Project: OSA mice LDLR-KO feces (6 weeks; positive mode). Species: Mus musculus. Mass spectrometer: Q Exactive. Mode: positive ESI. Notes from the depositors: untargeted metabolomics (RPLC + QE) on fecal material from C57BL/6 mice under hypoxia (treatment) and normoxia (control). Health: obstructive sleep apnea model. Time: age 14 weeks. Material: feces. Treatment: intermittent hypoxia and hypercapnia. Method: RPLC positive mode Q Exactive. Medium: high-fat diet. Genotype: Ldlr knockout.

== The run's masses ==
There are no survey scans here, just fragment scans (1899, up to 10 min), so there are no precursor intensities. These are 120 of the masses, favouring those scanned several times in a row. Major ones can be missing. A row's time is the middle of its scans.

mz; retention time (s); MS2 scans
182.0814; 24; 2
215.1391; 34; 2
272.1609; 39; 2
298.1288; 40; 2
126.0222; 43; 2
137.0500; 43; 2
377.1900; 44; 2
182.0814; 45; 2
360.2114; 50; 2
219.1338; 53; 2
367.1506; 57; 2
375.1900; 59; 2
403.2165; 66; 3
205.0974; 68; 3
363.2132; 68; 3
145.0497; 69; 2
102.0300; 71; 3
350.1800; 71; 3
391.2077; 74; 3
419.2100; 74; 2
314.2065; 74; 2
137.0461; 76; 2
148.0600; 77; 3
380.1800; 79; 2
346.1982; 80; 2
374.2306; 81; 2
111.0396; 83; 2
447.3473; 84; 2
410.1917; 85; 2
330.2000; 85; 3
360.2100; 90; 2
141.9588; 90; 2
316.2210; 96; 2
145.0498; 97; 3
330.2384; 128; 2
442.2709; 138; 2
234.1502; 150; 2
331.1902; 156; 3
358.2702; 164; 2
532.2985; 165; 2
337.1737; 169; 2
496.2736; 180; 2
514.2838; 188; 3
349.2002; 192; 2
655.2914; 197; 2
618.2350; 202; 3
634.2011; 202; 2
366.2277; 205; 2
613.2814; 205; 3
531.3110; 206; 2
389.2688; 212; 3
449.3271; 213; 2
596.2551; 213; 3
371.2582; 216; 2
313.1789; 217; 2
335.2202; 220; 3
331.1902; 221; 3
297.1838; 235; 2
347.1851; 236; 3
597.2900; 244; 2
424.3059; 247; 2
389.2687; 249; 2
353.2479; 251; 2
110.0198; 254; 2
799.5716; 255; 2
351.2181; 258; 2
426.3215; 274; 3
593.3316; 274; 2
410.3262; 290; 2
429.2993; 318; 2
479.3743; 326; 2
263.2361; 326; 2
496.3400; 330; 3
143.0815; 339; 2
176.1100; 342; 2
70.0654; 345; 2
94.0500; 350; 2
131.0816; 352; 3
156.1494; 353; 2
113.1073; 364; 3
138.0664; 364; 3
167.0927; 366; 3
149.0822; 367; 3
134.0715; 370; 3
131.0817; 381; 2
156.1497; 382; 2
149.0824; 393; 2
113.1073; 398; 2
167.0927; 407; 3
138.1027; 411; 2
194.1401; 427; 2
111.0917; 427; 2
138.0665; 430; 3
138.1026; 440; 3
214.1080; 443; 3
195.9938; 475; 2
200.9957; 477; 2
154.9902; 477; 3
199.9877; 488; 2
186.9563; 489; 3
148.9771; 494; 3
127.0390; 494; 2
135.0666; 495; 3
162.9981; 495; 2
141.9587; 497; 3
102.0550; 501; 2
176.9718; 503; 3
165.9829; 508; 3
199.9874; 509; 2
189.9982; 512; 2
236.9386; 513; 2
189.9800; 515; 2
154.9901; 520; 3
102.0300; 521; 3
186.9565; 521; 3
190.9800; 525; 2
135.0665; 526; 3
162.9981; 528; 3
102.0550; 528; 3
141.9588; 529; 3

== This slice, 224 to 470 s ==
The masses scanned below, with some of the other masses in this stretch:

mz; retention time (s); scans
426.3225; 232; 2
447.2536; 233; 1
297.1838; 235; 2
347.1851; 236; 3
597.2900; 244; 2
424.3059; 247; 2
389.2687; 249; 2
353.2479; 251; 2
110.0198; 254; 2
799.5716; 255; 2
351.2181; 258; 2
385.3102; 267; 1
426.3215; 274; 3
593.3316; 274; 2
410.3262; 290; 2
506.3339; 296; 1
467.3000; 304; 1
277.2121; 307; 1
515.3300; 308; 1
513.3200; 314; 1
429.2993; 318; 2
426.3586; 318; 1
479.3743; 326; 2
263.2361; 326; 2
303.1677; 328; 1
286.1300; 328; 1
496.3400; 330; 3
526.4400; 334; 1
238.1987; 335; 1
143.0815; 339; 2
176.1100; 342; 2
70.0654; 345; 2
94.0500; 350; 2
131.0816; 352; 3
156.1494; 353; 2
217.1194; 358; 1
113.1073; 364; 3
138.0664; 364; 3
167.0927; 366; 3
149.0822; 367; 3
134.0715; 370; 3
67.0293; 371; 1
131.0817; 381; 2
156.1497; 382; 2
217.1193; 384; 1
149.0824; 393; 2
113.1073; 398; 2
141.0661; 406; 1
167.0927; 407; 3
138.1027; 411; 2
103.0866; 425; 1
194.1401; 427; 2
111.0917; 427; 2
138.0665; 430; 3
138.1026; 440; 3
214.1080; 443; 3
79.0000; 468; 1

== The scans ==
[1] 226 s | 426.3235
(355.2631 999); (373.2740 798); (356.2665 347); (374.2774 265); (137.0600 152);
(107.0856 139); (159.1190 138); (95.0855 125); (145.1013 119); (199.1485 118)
[M+NH4]+ of C24H40O5: cholic acid, CC(CCC(=O)O)C1CCC2C3C(O)CC4CC(O)CCC4(C)C3CC(O)C12C, or an isomer much like it. Likely class: Steroids and steroid derivatives.
Peaks: 373.2740 C24H37O3+ (2 H2O + NH3 lost); 355.2631 C24H35O2+; 199.1485 C15H19+; 145.1013 C11H13+; 137.0600 C8H9O2+; 107.0856 C8H11+; 95.0855 C7H11+
Possible structures for C24H40O5 [M+NH4]+ (probability): 44% cholic acid, CC(CCC(=O)O)C1CCC2C3C(O)CC4CC(O)CCC4(C)C3CC(O)C12C; 10% Muricholic acid, CC(CCC(=O)O)C1CCC2C3C(O)C(O)C4CC(O)CCC4(C)C3CCC12C; 7% CC(CCC(=O)O)C1C(O)CC2C3C(O)CC4CCCCC4(C)C3CC(O)C21C; 5% CC(CCC(=O)O)C1CC(O)C2C3CCC4CC(O)CCC4(C)C3C(O)CC12C; 4% 1,3,12-Trihydroxycholan-24-oic acid, CC(CCC(=O)O)C1CCC2C3CCC4CC(O)CC(O)C4(C)C3CC(O)C12C; 30% other

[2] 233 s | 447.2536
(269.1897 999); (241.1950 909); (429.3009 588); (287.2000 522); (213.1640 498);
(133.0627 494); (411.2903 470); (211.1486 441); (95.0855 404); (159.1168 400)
Elutes with scan 1, and together they fit one molecule, C24H40O5, as [M+NH4]+ there and [M+K]+ here. Without that clue: Small ions: 159.1168 C12H15+, 95.0855 C7H11+.

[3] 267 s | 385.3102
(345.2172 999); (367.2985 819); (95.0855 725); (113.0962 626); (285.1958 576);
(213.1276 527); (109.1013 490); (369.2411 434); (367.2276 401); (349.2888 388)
Ion formula C26H41O2+; adduct and structure open. Likely class: Steroids and steroid derivatives.
Peaks: 367.2985 C26H39O+ (H2O lost); 349.2888 C26H37+ (2 H2O lost); 213.1276 C15H17O+ (C11H24O lost); 113.0962 C7H13O+; 109.1013 C8H13+; 95.0855 C7H11+

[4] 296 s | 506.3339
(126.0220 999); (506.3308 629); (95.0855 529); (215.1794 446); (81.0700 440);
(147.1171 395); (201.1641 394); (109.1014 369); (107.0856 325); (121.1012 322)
Tentatively 3alpha,7alpha-dihydroxy-5beta-cholestan-26-oyl taurine, CC(CCCC(C)C1CCC2C3C(O)CC4CC(O)CCC4(C)C3CCC12C)C(=O)NCCS(=O)(=O)O or a related isomer (C29H51NO6S, [M+H-2H2O]+).
Peaks: 506.3308 C29H48NO4S+ (precursor); 215.1794 C16H23+; 201.1641 C15H21+; 147.1171 C11H15+; 126.0220 C2H8NO3S+; 121.1012 C9H13+; 109.1014 C8H13+; 107.0856 C8H11+; 95.0855 C7H11+; 81.0700 C6H9+
Possible structures for C29H51NO6S [M+H-2H2O]+ (probability): 39% 3alpha,7alpha-dihydroxy-5beta-cholestan-26-oyl taurine, CC(CCCC(C)C1CCC2C3C(O)CC4CC(O)CCC4(C)C3CCC12C)C(=O)NCCS(=O)(=O)O; 61% other

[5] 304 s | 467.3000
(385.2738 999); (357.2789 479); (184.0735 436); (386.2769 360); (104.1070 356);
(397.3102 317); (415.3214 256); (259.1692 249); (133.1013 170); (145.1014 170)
Small ions: 145.1014 C11H13+, 133.1013 C10H13+, 104.1070 C5H14NO+. Possible markers: 104.1070 (choline).

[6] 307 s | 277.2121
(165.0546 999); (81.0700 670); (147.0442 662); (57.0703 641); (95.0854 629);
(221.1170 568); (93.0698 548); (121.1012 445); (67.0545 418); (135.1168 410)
Tentative composition C16H30NaO2+. This ion alone may not settle the call.
Peaks: 135.1168 C10H15+; 121.1012 C9H13+; 95.0854 C7H11+ (C9H19NaO2 lost); 93.0698 C7H9+; 81.0700 C6H9+ (C10H21NaO2 lost); 67.0545 C5H7+; 57.0703 C4H9+

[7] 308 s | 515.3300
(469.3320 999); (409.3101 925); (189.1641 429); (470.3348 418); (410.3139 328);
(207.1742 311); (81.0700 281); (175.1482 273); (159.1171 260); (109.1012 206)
Small ions: 159.1171 C12H15+, 109.1012 C8H13+, 81.0700 C6H9+.

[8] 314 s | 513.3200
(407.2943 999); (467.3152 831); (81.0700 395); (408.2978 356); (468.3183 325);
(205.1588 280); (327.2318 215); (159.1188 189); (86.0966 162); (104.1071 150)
Losses from the precursor: CH2O2 to 467.3152. Small ions: 104.1071 C5H14NO+, 86.0966 C5H12N+, 81.0700 C6H9+.

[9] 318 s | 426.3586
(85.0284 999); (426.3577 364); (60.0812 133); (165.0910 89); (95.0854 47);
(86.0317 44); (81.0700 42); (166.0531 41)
Ion formula C25H48NO4+; adduct and structure open. Likely class: Fatty Acyls.
Peaks: 426.3577 C25H48NO4+ (precursor); 165.0910 C10H13O2+; 95.0854 C7H11+; 85.0284 C4H5O2+; 81.0700 C6H9+; 60.0812 C3H10N+

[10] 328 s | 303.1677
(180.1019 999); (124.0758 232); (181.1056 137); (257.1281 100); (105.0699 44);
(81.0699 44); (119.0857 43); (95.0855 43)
Tentative composition C17H23N2O3+.
Peaks: 257.1281 C15H17N2O2+ (C2H6O lost); 180.1019 C10H14NO2+ (C7H9NO lost); 124.0758 C7H10NO+ (C10H13NO2 lost); 119.0857 C9H11+ (C8H12N2O3 lost); 105.0699 C8H9+ (C9H14N2O3 lost); 95.0855 C7H11+; 81.0699 C6H9+

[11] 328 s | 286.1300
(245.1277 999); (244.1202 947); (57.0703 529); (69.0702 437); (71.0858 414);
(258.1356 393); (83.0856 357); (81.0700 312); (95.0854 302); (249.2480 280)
Formula candidates: C13H21ClN3O2+ 0.16. Losses from the precursor: CO to 258.1356, C2H2O to 244.1202. Small ions: 95.0854 C7H11+, 83.0856 C6H11+, 81.0700 C6H9+, 71.0858 C5H11+, 69.0702 C5H9+, 57.0703 C4H9+.

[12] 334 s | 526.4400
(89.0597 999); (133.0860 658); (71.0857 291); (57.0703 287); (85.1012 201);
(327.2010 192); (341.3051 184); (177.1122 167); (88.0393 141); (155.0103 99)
Small ions: 89.0597 C4H9O2+, 88.0393 C3H6NO2+, 85.1012 C6H13+, 71.0857 C5H11+, 57.0703 C4H9+. Possible markers: 89.0597 (polyethylene glycol unit).

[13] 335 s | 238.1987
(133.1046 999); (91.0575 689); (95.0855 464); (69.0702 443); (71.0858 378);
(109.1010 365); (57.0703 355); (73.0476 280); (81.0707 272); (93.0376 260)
No confident match or formula.

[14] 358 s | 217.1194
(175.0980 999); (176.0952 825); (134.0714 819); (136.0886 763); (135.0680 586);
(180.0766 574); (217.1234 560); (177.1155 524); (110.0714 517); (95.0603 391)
Small ions: 95.0603 C5H7N2+.

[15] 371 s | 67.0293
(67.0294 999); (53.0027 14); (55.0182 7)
Ion formula C3H3N2+; adduct and structure open. May be an in-source fragment.

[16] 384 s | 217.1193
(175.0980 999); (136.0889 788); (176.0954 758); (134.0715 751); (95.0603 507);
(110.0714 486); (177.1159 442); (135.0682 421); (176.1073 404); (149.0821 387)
Small ions: 95.0603 C5H7N2+.

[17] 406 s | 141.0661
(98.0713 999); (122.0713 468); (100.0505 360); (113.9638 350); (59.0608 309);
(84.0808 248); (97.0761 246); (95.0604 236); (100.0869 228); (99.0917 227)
C6H9N2O2+; most likely C6H8N2O2 as [M+H]+. No structure assigned. Much of the strong signal is not assigned to this ion.

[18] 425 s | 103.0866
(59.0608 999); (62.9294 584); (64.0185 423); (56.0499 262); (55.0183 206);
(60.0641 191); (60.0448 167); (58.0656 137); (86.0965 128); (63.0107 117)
C4H11N2O+; most likely C4H10N2O as [M+H]+. No structure assigned.
Peaks: 60.0448 C2H6NO+ (C2H5N lost); 59.0608 C2H7N2+ (C2H4O lost); 58.0656 C3H8N+ (CH3NO lost); 56.0499 C3H6N+ (CH5NO lost); 55.0183 C3H3O+

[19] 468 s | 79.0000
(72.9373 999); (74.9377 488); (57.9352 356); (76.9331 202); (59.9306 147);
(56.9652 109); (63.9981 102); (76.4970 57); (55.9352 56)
Reads as inorganic or metal-containing ion.

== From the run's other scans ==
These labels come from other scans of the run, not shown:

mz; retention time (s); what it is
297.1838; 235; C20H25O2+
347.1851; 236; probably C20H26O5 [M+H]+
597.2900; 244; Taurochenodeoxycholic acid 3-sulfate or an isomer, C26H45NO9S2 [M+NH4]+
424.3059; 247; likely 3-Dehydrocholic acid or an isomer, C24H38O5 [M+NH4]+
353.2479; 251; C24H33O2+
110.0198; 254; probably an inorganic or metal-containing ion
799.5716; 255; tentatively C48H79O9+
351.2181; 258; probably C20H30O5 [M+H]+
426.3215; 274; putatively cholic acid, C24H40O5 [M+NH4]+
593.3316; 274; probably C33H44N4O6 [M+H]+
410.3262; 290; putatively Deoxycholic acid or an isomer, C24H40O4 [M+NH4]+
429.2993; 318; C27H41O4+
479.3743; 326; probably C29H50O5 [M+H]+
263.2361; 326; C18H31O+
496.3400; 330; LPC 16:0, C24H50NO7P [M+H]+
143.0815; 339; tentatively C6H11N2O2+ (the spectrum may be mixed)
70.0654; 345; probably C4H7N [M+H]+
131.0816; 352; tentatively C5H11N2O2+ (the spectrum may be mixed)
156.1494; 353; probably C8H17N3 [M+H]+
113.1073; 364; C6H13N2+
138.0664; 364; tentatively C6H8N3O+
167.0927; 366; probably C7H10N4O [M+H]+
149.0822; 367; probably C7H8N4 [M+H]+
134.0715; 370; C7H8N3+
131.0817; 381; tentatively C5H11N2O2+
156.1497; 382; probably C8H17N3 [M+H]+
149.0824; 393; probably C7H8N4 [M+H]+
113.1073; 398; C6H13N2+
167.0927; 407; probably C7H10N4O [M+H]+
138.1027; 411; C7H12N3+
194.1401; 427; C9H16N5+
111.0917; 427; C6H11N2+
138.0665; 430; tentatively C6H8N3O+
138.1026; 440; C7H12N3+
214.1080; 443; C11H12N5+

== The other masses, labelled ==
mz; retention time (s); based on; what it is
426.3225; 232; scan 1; cholic acid or an isomer, C24H40O5 [M+NH4]+
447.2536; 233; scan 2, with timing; probably [M+K]+ of the molecule that gives 426.3225 (cholic acid or an isomer)
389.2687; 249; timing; probably [M+H-H2O]+ of the molecule that gives 424.3059 (likely 3-Dehydrocholic acid or an isomer)
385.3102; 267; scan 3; C26H41O2+
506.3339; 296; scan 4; tentatively 3alpha,7alpha-dihydroxy-5beta-cholestan-26-oyl taurine or an isomer, C29H51NO6S [M+H-2H2O]+
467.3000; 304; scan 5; no label
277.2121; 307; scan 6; tentatively C16H30NaO2+
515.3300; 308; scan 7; no label
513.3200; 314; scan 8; no label
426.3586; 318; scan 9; C25H48NO4+
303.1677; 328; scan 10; tentatively C17H23N2O3+
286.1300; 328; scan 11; no label
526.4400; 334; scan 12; no label
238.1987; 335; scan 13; no label
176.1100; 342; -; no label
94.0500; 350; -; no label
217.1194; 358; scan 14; no label
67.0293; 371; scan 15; probably C3H3N2+
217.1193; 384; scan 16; no label
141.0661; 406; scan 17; probably C6H8N2O2 [M+H]+ (the spectrum may be mixed)
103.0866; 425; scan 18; probably C4H10N2O [M+H]+
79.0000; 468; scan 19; probably an inorganic or metal-containing ion

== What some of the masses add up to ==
- At 232 s, 2 masses probably come from one molecule, cholic acid or an isomer (C24H40O5): 426.3225 [M+NH4]+ and 447.2536 [M+K]+.
- At 247 s, 2 masses probably come from one molecule, likely 3-Dehydrocholic acid or an isomer (C24H38O5): 424.3059 [M+NH4]+ and 389.2687 [M+H-H2O]+.